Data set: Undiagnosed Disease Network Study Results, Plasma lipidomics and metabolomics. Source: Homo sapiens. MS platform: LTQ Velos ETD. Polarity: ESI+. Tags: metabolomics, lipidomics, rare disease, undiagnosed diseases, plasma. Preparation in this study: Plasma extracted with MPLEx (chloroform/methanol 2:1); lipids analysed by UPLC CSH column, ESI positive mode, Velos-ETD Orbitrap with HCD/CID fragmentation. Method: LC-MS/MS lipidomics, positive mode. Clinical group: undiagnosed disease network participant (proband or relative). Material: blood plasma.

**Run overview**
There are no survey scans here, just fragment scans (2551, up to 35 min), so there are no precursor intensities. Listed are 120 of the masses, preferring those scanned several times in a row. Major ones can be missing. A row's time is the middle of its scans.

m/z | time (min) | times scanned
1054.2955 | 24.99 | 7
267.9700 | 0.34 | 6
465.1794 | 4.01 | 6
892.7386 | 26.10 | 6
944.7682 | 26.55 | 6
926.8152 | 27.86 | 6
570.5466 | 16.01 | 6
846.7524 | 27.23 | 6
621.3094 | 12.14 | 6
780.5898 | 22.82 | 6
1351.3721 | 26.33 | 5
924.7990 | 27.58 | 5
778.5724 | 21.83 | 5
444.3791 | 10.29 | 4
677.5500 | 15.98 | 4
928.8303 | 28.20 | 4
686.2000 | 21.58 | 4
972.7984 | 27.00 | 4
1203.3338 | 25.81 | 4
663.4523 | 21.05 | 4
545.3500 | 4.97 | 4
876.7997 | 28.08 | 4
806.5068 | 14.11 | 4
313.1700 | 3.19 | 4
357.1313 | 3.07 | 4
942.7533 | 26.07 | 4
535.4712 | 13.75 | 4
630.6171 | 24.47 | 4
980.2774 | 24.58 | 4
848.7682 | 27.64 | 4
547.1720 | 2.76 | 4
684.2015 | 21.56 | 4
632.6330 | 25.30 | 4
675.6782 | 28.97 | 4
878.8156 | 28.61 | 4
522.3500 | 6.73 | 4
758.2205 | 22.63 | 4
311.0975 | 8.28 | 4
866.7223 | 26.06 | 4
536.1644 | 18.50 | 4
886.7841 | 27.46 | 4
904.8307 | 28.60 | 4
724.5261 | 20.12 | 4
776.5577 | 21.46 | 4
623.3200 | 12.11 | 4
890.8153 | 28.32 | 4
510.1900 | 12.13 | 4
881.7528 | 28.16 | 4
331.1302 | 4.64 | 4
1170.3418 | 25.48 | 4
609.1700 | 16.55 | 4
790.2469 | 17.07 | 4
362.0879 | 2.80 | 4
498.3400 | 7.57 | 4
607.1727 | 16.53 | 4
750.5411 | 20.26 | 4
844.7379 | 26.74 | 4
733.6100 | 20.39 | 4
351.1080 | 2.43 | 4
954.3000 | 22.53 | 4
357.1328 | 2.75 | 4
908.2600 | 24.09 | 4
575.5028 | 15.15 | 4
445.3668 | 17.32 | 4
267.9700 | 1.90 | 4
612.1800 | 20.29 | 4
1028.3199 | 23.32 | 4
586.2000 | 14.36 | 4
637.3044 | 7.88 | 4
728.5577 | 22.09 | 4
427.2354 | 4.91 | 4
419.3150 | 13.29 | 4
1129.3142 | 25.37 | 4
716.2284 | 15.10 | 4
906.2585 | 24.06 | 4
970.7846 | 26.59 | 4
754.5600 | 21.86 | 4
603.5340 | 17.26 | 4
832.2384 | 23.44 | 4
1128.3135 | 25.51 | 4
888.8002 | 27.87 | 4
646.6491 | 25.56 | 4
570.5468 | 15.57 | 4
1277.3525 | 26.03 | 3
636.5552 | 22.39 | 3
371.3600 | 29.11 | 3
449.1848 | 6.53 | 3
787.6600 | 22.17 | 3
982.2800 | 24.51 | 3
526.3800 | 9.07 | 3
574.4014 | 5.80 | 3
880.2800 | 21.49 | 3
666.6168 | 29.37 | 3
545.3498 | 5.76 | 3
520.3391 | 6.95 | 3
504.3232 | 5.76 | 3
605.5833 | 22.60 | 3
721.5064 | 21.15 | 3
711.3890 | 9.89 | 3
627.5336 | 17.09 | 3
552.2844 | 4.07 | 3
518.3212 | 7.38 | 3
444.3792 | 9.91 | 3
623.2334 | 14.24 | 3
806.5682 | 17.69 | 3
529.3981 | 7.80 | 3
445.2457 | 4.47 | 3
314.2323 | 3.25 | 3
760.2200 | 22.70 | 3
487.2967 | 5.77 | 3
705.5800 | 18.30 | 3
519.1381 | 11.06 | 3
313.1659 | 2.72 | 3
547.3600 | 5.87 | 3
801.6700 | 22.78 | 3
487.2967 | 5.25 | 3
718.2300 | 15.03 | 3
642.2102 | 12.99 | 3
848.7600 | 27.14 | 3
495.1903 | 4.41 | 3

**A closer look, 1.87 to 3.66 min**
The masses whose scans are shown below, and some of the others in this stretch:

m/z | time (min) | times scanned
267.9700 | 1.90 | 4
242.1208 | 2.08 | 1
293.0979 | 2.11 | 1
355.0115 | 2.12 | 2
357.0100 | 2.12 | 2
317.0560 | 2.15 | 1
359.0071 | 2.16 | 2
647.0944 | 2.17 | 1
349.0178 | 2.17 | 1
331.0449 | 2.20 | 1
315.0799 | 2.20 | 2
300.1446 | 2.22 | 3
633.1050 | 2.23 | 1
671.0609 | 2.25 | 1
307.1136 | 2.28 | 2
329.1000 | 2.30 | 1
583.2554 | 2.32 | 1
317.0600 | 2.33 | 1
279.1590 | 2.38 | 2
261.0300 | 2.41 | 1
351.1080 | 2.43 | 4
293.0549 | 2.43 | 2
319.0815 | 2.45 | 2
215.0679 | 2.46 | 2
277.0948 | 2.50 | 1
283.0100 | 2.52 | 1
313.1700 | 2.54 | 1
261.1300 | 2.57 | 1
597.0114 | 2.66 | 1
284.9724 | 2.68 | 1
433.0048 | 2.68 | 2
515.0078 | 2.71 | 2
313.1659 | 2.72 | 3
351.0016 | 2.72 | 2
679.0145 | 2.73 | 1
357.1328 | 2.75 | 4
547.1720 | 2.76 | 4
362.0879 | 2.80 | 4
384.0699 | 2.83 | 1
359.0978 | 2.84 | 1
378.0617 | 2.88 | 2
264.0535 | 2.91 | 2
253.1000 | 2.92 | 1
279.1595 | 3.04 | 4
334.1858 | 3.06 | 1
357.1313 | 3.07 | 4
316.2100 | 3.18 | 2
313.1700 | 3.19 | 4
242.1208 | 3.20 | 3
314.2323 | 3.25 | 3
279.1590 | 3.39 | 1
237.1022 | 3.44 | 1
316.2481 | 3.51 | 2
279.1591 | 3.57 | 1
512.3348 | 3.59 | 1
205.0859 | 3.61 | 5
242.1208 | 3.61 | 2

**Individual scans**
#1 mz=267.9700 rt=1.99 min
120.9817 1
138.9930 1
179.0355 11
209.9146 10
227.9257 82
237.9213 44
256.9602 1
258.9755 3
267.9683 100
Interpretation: Reads as inorganic or metal-containing ion.

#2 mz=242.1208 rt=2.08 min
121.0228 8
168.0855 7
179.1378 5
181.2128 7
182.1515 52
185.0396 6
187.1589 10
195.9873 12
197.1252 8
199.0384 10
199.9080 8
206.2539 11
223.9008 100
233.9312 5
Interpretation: Best ion formula, uncertain: C12H20NO2S+. A better scan would help confirm this. Much of the strong signal is not assigned to this ion.

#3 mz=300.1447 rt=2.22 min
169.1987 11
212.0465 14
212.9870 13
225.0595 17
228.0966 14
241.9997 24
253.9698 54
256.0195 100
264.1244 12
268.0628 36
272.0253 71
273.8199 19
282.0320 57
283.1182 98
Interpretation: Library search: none. No formula scored well. Losses from the precursor: NH3 to 283.1182, 2 H2O to 264.1244.

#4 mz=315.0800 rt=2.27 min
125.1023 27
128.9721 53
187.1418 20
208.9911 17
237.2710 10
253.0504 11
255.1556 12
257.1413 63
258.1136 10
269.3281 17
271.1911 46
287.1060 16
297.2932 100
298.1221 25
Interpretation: Ion formula C10H16N2NaO8+; adduct and structure open. This ion alone may not settle the call. Much of the strong signal is not assigned to this ion.

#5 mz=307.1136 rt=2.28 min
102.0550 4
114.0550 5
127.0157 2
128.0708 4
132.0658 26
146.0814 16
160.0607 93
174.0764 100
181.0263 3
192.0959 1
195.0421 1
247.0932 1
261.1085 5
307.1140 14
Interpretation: C11H19N2O8+; most likely C11H18N2O8 as [M+H]+. No structure assigned.
Ranked candidates for C11H18N2O8 [M+H]+:
  CC(C(=O)O)N(CCN(CC(=O)O)CC(=O)O)CC(=O)O, p=14%
  COC(=O)CN(CCN(CC(=O)O)CC(=O)O)CC(=O)O (in silico), p=4%
  CC(CN(CC(=O)O)CC(=O)O)N(CC(=O)O)CC(=O)O, p=3%
  other, p=79%
Peaks:
  307.1140: C11H19N2O8+ precursor
  261.1085: C10H17N2O6+
  174.0764: C7H12NO4+
  160.0607: C6H10NO4+
  146.0814: C6H12NO3+
  132.0658: C5H10NO3+
  114.0550: C5H8NO2+

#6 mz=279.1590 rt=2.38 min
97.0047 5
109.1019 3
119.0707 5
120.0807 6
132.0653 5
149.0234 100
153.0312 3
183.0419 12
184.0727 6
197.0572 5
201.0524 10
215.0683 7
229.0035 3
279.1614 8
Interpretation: C16H23O4+; most likely C16H22O4 as [M+H]+. No structure assigned.
Ranked candidates for C16H22O4 [M+H]+:
  Dibutyl phthalate, CCCCOC(=O)c1ccccc1C(=O)OCCCC, p=14%
  Diisobutyl phthalate, CC(C)COC(=O)c1ccccc1C(=O)OCC(C)C, p=5%
  Octyl hydrogen phthalate, CCCCCCCCOC(=O)c1ccccc1C(=O)O, p=4%
  other, p=77%
Peaks:
  279.1614: C16H23O4+ precursor
  149.0234: C8H5O3+
  119.0707: C5H11O3+

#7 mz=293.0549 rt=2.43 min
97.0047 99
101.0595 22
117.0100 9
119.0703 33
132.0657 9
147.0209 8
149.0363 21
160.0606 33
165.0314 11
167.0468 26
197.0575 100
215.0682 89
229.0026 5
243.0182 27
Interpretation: Reads as inorganic or metal-containing ion. A better scan would help confirm this.

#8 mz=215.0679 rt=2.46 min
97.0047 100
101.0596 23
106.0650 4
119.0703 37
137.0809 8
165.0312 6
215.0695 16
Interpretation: Best ion formula, uncertain: C6H16O6P+.
Peaks:
  215.0695: C6H16O6P+ precursor
  165.0312: C5H10O4P+
  119.0703: C5H11O3+
  101.0596: C5H9O2+
  97.0047: CH6O3P+

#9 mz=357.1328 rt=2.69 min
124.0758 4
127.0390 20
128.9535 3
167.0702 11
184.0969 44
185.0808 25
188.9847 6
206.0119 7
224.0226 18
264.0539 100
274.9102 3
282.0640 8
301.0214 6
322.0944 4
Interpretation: Level 2: topiramate | C12H21NO8S | [M+NH4]+ | CC1(C)OC2COC3(COS(N)(=O)=O)OC(C)(C)OC3C2O1 Stereochemistry is not determined.
Peaks:
  322.0944: C12H20NO7S+
  282.0640: C9H16NO7S+
  264.0539: C9H14NO6S+
  224.0226: C6H10NO6S+
  185.0808: C9H13O4+
  184.0969: C9H14NO3+
  167.0702: C9H11O3+
  127.0390: C6H7O3+

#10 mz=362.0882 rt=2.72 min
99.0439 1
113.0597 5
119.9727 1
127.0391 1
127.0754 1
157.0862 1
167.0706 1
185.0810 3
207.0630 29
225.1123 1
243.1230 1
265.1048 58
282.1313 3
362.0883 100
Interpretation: Elutes with scan 9, and together they fit one molecule, C12H21NO8S, as [M+NH4]+ there and [M+Na]+ here. Level 2: topiramate | C12H21NO8S | [M+Na]+ | O=S(N)(=O)OCC12OCC3OC(C)(C)OC3C1OC(C)(C)O2 Isomers are not excluded.
Peaks:
  362.0883: C12H21NNaO8S+ precursor
  282.1313: C12H21NNaO5+
  265.1048: C12H18NaO5+
  207.0630: C9H12NaO4+
  185.0810: C9H13O4+
  113.0597: C6H9O2+

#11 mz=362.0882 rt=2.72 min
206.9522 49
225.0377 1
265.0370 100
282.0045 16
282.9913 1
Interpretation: Elutes with scan 9, and together they fit one molecule, C12H21NO8S, as [M+NH4]+ there and [M+Na]+ here. [M+Na]+ of C12H21NO8S; probably topiramate, CC1(C)OC2COC3(COS(N)(=O)=O)OC(C)(C)OC3C2O1 or a near isomer. A better scan would help confirm this.
Peaks:
  265.0370: C9H13O7S+

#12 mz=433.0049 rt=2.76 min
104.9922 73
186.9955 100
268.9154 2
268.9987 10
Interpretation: Likely salt cluster ion: C10H15O10Na6+.

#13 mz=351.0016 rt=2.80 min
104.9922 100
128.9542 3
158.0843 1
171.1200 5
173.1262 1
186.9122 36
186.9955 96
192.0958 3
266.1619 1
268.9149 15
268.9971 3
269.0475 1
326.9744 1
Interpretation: Likely salt cluster ion: C8H12O8Na5+.

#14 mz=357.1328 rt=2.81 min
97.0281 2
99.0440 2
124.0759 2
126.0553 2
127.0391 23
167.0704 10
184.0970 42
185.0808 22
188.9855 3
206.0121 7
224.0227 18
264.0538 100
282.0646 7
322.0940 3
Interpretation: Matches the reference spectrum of topiramate. Formula C12H21NO8S, ion [M+NH4]+, structure O1C2C3OC(C)(C)OC3COC2(COS(N)(=O)=O)OC1(C)C. Regioisomers cannot be ruled out by MS2.
Peaks:
  282.0646: C9H16NO7S+
  264.0538: C9H14NO6S+
  224.0227: C6H10NO6S+
  185.0808: C9H13O4+
  184.0970: C9H14NO3+
  167.0704: C9H11O3+
  127.0391: C6H7O3+
  99.0440: C5H7O2+

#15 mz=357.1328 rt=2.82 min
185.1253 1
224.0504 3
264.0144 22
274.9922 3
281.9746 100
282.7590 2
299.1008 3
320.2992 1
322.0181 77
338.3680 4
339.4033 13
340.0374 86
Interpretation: Ion formula C12H25N2O8S+; adduct and structure open. A better scan would help confirm this. Much of the strong signal is not assigned to this ion.

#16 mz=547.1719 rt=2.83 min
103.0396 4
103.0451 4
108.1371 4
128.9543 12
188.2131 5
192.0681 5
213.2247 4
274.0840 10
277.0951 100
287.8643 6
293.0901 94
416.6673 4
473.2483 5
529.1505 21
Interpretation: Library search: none. Tentative formulas, best first: C24H32N2NaO9S+, score 0.14.

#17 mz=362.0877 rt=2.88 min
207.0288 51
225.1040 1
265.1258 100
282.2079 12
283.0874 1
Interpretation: Comes out with scan 9, and the two masses fit one molecule, C12H21NO8S, as [M+NH4]+ there and [M+Na]+ here. That would make the ion C12H21NNaO8S+.

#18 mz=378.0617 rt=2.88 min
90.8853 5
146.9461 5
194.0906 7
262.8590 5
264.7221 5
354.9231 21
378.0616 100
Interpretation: Ion formula C12H21KNO8S+; adduct and structure open. This ion alone may not settle the call.

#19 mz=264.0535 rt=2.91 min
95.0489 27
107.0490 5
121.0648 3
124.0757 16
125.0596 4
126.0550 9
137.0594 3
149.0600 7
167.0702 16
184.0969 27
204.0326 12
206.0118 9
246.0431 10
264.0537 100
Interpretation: Level 4: C9H13NO6S | [M+H]+.
Peaks:
  264.0537: C9H14NO6S+ precursor
  246.0431: C9H12NO5S+
  206.0118: C6H8NO5S+
  204.0326: C7H10NO4S+
  184.0969: C9H14NO3+
  167.0702: C9H11O3+
  137.0594: C8H9O2+
  126.0550: C6H8NO2+
  125.0596: C7H9O2+
  124.0757: C7H10NO+
  121.0648: C8H9O+
  107.0490: C7H7O+
  95.0489: C6H7O+

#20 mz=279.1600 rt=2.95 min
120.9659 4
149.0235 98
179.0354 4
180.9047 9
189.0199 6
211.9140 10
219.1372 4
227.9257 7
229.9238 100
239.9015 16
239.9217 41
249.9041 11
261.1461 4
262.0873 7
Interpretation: Best ion formula, uncertain: C16H23O4+.

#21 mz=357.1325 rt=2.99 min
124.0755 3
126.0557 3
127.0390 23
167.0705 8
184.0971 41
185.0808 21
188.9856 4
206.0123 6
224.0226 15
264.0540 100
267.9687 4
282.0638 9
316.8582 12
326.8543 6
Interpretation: [M+NH4]+ of topiramate (C12H21NO8S); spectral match. CC1(C)OC2C3OC(C)(C)OC3COC2(COS(N)(=O)=O)O1 No standard was run, so an isomer is possible.
Peaks:
  282.0638: C9H16NO7S+
  264.0540: C9H14NO6S+
  224.0226: C6H10NO6S+
  185.0808: C9H13O4+
  184.0971: C9H14NO3+
  167.0705: C9H11O3+
  127.0390: C6H7O3+

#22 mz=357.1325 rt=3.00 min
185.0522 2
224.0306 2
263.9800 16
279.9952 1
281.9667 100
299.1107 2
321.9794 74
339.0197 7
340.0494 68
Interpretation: Ion formula C12H25N2O8S+; adduct and structure open. A better scan would help confirm this. Much of the strong signal is not assigned to this ion.

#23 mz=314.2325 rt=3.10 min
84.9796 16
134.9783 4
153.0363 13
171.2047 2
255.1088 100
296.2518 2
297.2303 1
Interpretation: Best ion formula, uncertain: C17H32NO4+. A better scan would help confirm this. Much of the strong signal is not assigned to this ion.

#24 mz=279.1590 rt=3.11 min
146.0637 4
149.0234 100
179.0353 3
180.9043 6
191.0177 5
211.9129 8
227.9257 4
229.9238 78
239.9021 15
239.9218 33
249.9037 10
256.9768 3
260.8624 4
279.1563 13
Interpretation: [M+H]+ of C16H22O4; probably Dibutyl phthalate, CCCCOC(=O)c1ccccc1C(=O)OCCCC or a near isomer.

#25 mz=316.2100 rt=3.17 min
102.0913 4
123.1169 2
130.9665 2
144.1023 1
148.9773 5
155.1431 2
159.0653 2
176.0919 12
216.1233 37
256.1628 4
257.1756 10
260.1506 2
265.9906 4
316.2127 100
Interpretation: C16H30NO5+; most likely C16H29NO5 as [M+H]+. No structure assigned.
Ranked candidates for C16H29NO5 [M+H]+:
  COC(=O)CCC(=O)OCCN1C(C)(C)CC(O)CC1(C)C, p=37%
  C=C(CC(=O)OC)OOCCN1C(C)(C)CC(O)CC1(C)C, p=17%
  other, p=46%
Peaks:
  316.2127: C16H30NO5+ precursor
  257.1756: C14H25O4+
  216.1233: C10H18NO4+
  176.0919: C7H14NO4+
  159.0653: C7H11O4+
  155.1431: C10H19O+
  123.1169: C9H15+
  102.0913: C5H12NO+

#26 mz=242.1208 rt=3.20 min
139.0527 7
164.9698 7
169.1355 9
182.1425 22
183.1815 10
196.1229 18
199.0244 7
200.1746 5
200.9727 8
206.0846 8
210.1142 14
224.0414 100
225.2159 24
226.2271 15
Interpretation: Best ion formula, uncertain: C12H20NO2S+. A better scan would help confirm this. Much of the strong signal is not assigned to this ion.

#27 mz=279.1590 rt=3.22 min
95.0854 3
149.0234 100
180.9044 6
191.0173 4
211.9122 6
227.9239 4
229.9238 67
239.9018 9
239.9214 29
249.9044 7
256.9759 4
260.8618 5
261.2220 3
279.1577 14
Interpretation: [M+H]+ of C16H22O4; probably Dibutyl phthalate, CCCCOC(=O)c1ccccc1C(=O)OCCCC or a near isomer.
Peaks:
  279.1577: C16H23O4+ precursor
  149.0234: C8H5O3+

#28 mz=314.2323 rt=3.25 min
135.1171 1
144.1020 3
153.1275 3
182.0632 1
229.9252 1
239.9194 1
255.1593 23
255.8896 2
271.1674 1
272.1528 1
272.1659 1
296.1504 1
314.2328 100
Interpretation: Ion formula C17H32NO4+; adduct and structure open. Likely class: Fatty Acyls.
Peaks:
  314.2328: C17H32NO4+ precursor
  255.1593: C14H23O4+
  153.1275: C10H17O+
  144.1020: C7H14NO2+
  135.1171: C10H15+

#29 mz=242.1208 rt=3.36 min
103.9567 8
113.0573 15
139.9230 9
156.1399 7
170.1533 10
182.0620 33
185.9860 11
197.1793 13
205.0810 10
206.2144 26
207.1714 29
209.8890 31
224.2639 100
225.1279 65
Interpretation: Best ion formula, uncertain: C12H20NO2S+. A better scan would help confirm this. Much of the strong signal is not assigned to this ion.

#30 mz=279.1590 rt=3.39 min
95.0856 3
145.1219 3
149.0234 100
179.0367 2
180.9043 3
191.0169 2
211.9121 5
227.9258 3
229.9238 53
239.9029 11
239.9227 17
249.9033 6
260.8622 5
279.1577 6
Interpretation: [M+H]+ of C16H22O4; probably Dibutyl phthalate, CCCCOC(=O)c1ccccc1C(=O)OCCCC or a near isomer.
Peaks:
  279.1577: C16H23O4+ precursor
  149.0234: C8H5O3+

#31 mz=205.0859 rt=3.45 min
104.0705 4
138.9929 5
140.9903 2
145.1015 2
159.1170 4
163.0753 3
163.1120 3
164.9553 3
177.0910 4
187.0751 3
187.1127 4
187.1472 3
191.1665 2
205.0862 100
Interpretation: Best ion formula, uncertain: C12H13O3+. A better scan would help confirm this.

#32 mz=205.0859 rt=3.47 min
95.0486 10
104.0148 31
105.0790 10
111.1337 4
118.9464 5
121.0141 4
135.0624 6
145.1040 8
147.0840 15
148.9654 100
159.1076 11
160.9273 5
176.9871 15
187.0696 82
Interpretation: Best ion formula, uncertain: C12H13O3+. A better scan would help confirm this. Much of the strong signal is not assigned to this ion.

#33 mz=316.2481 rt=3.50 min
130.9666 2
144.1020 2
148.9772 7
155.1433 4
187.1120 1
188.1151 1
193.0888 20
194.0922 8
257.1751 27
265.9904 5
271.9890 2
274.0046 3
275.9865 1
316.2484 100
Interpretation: Ion formula C17H34NO4+; adduct and structure open.

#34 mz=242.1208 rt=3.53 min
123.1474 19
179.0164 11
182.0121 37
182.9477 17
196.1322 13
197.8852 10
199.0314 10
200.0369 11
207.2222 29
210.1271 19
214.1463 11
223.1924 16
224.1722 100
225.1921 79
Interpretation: Best ion formula, uncertain: C12H20NO2S+. A better scan would help confirm this. Much of the strong signal is not assigned to this ion.

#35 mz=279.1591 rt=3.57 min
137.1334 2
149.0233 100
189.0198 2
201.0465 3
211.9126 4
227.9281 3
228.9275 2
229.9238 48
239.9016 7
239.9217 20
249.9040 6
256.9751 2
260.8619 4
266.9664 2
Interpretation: [M+H]+ of C16H22O4; probably Dibutyl phthalate, CCCCOC(=O)c1ccccc1C(=O)OCCCC or a near isomer.
Peaks:
  149.0233: C8H5O3+

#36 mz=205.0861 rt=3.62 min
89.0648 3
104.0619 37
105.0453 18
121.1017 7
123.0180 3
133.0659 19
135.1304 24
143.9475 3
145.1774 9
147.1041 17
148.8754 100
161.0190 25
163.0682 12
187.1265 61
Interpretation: Best ion formula, uncertain: C12H13O3+. A better scan would help confirm this. Much of the strong signal is not assigned to this ion.

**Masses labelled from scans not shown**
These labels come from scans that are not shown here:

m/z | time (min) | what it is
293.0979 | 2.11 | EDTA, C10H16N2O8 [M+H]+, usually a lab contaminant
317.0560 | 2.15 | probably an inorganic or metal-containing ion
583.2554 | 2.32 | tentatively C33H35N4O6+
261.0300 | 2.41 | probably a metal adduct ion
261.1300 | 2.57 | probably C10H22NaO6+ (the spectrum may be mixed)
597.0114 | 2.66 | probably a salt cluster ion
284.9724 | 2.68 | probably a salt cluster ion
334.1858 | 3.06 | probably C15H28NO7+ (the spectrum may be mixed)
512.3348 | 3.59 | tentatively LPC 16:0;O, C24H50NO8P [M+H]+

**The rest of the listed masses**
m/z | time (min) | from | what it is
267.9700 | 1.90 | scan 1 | probably an inorganic or metal-containing ion
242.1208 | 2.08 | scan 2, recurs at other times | tentatively C12H20NO2S+ (the spectrum may be mixed) (perhaps background, or a peak's tail)
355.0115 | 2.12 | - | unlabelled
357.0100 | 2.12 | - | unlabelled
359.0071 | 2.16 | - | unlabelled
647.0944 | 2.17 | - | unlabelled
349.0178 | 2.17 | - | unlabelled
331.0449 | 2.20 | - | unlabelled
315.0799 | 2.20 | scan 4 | probably C10H16N2NaO8+ (the spectrum may be mixed)
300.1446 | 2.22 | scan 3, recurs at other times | unlabelled (perhaps background, or a peak's tail)
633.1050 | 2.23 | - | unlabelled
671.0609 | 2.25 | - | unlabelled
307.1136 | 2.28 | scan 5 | probably C11H18N2O8 [M+H]+
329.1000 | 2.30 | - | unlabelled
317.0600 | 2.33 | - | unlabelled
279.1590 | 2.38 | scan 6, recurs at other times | probably C16H22O4 [M+H]+ (perhaps background, or a peak's tail)
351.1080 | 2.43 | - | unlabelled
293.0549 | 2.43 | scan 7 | probably an inorganic or metal-containing ion
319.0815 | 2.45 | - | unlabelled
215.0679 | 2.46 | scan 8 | tentatively C6H16O6P+
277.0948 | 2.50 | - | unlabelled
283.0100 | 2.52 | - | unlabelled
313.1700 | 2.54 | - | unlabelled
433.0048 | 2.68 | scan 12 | probably a salt cluster ion
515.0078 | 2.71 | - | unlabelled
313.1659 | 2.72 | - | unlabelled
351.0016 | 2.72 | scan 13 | probably a salt cluster ion
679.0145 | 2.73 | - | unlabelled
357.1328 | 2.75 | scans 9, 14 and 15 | putatively topiramate or an isomer, C12H21NO8S [M+NH4]+
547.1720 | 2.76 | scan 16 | unlabelled
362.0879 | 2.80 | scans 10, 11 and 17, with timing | probably [M+Na]+ of the molecule that gives 357.1328 (putatively topiramate or an isomer)
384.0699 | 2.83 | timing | probably [M+2Na-H]+ of the molecule that gives 357.1328 (putatively topiramate or an isomer)
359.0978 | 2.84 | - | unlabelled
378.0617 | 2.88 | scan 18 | probably C12H21KNO8S+
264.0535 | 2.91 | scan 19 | probably C9H13NO6S [M+H]+
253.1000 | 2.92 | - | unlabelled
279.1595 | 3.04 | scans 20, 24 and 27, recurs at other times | likely Dibutyl phthalate or an isomer, C16H22O4 [M+H]+, usually a lab contaminant (perhaps background, or a peak's tail)
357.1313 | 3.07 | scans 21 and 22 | putatively topiramate or an isomer, C12H21NO8S [M+NH4]+
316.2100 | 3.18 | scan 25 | probably C16H29NO5 [M+H]+
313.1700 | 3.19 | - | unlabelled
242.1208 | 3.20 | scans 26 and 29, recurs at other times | tentatively C12H20NO2S+ (the spectrum may be mixed) (perhaps background, or a peak's tail)
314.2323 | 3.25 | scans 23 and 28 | tentatively C17H32NO4+ (the spectrum may be mixed)
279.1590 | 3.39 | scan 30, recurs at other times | likely Dibutyl phthalate or an isomer, C16H22O4 [M+H]+, usually a lab contaminant (perhaps background, or a peak's tail)
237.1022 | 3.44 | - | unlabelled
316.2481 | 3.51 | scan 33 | probably C17H34NO4+
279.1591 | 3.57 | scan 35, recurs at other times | likely Dibutyl phthalate or an isomer, C16H22O4 [M+H]+, usually a lab contaminant (perhaps background, or a peak's tail)
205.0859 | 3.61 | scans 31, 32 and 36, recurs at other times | tentatively C12H13O3+ (perhaps background, or a peak's tail)
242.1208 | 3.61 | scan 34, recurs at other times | tentatively C12H20NO2S+ (the spectrum may be mixed) (perhaps background, or a peak's tail)

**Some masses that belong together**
- At 2.75 min, 3 masses probably come from one molecule, putatively topiramate or an isomer (C12H21NO8S): 357.1328 [M+NH4]+, 362.0879 [M+Na]+ and 384.0699 [M+2Na-H]+.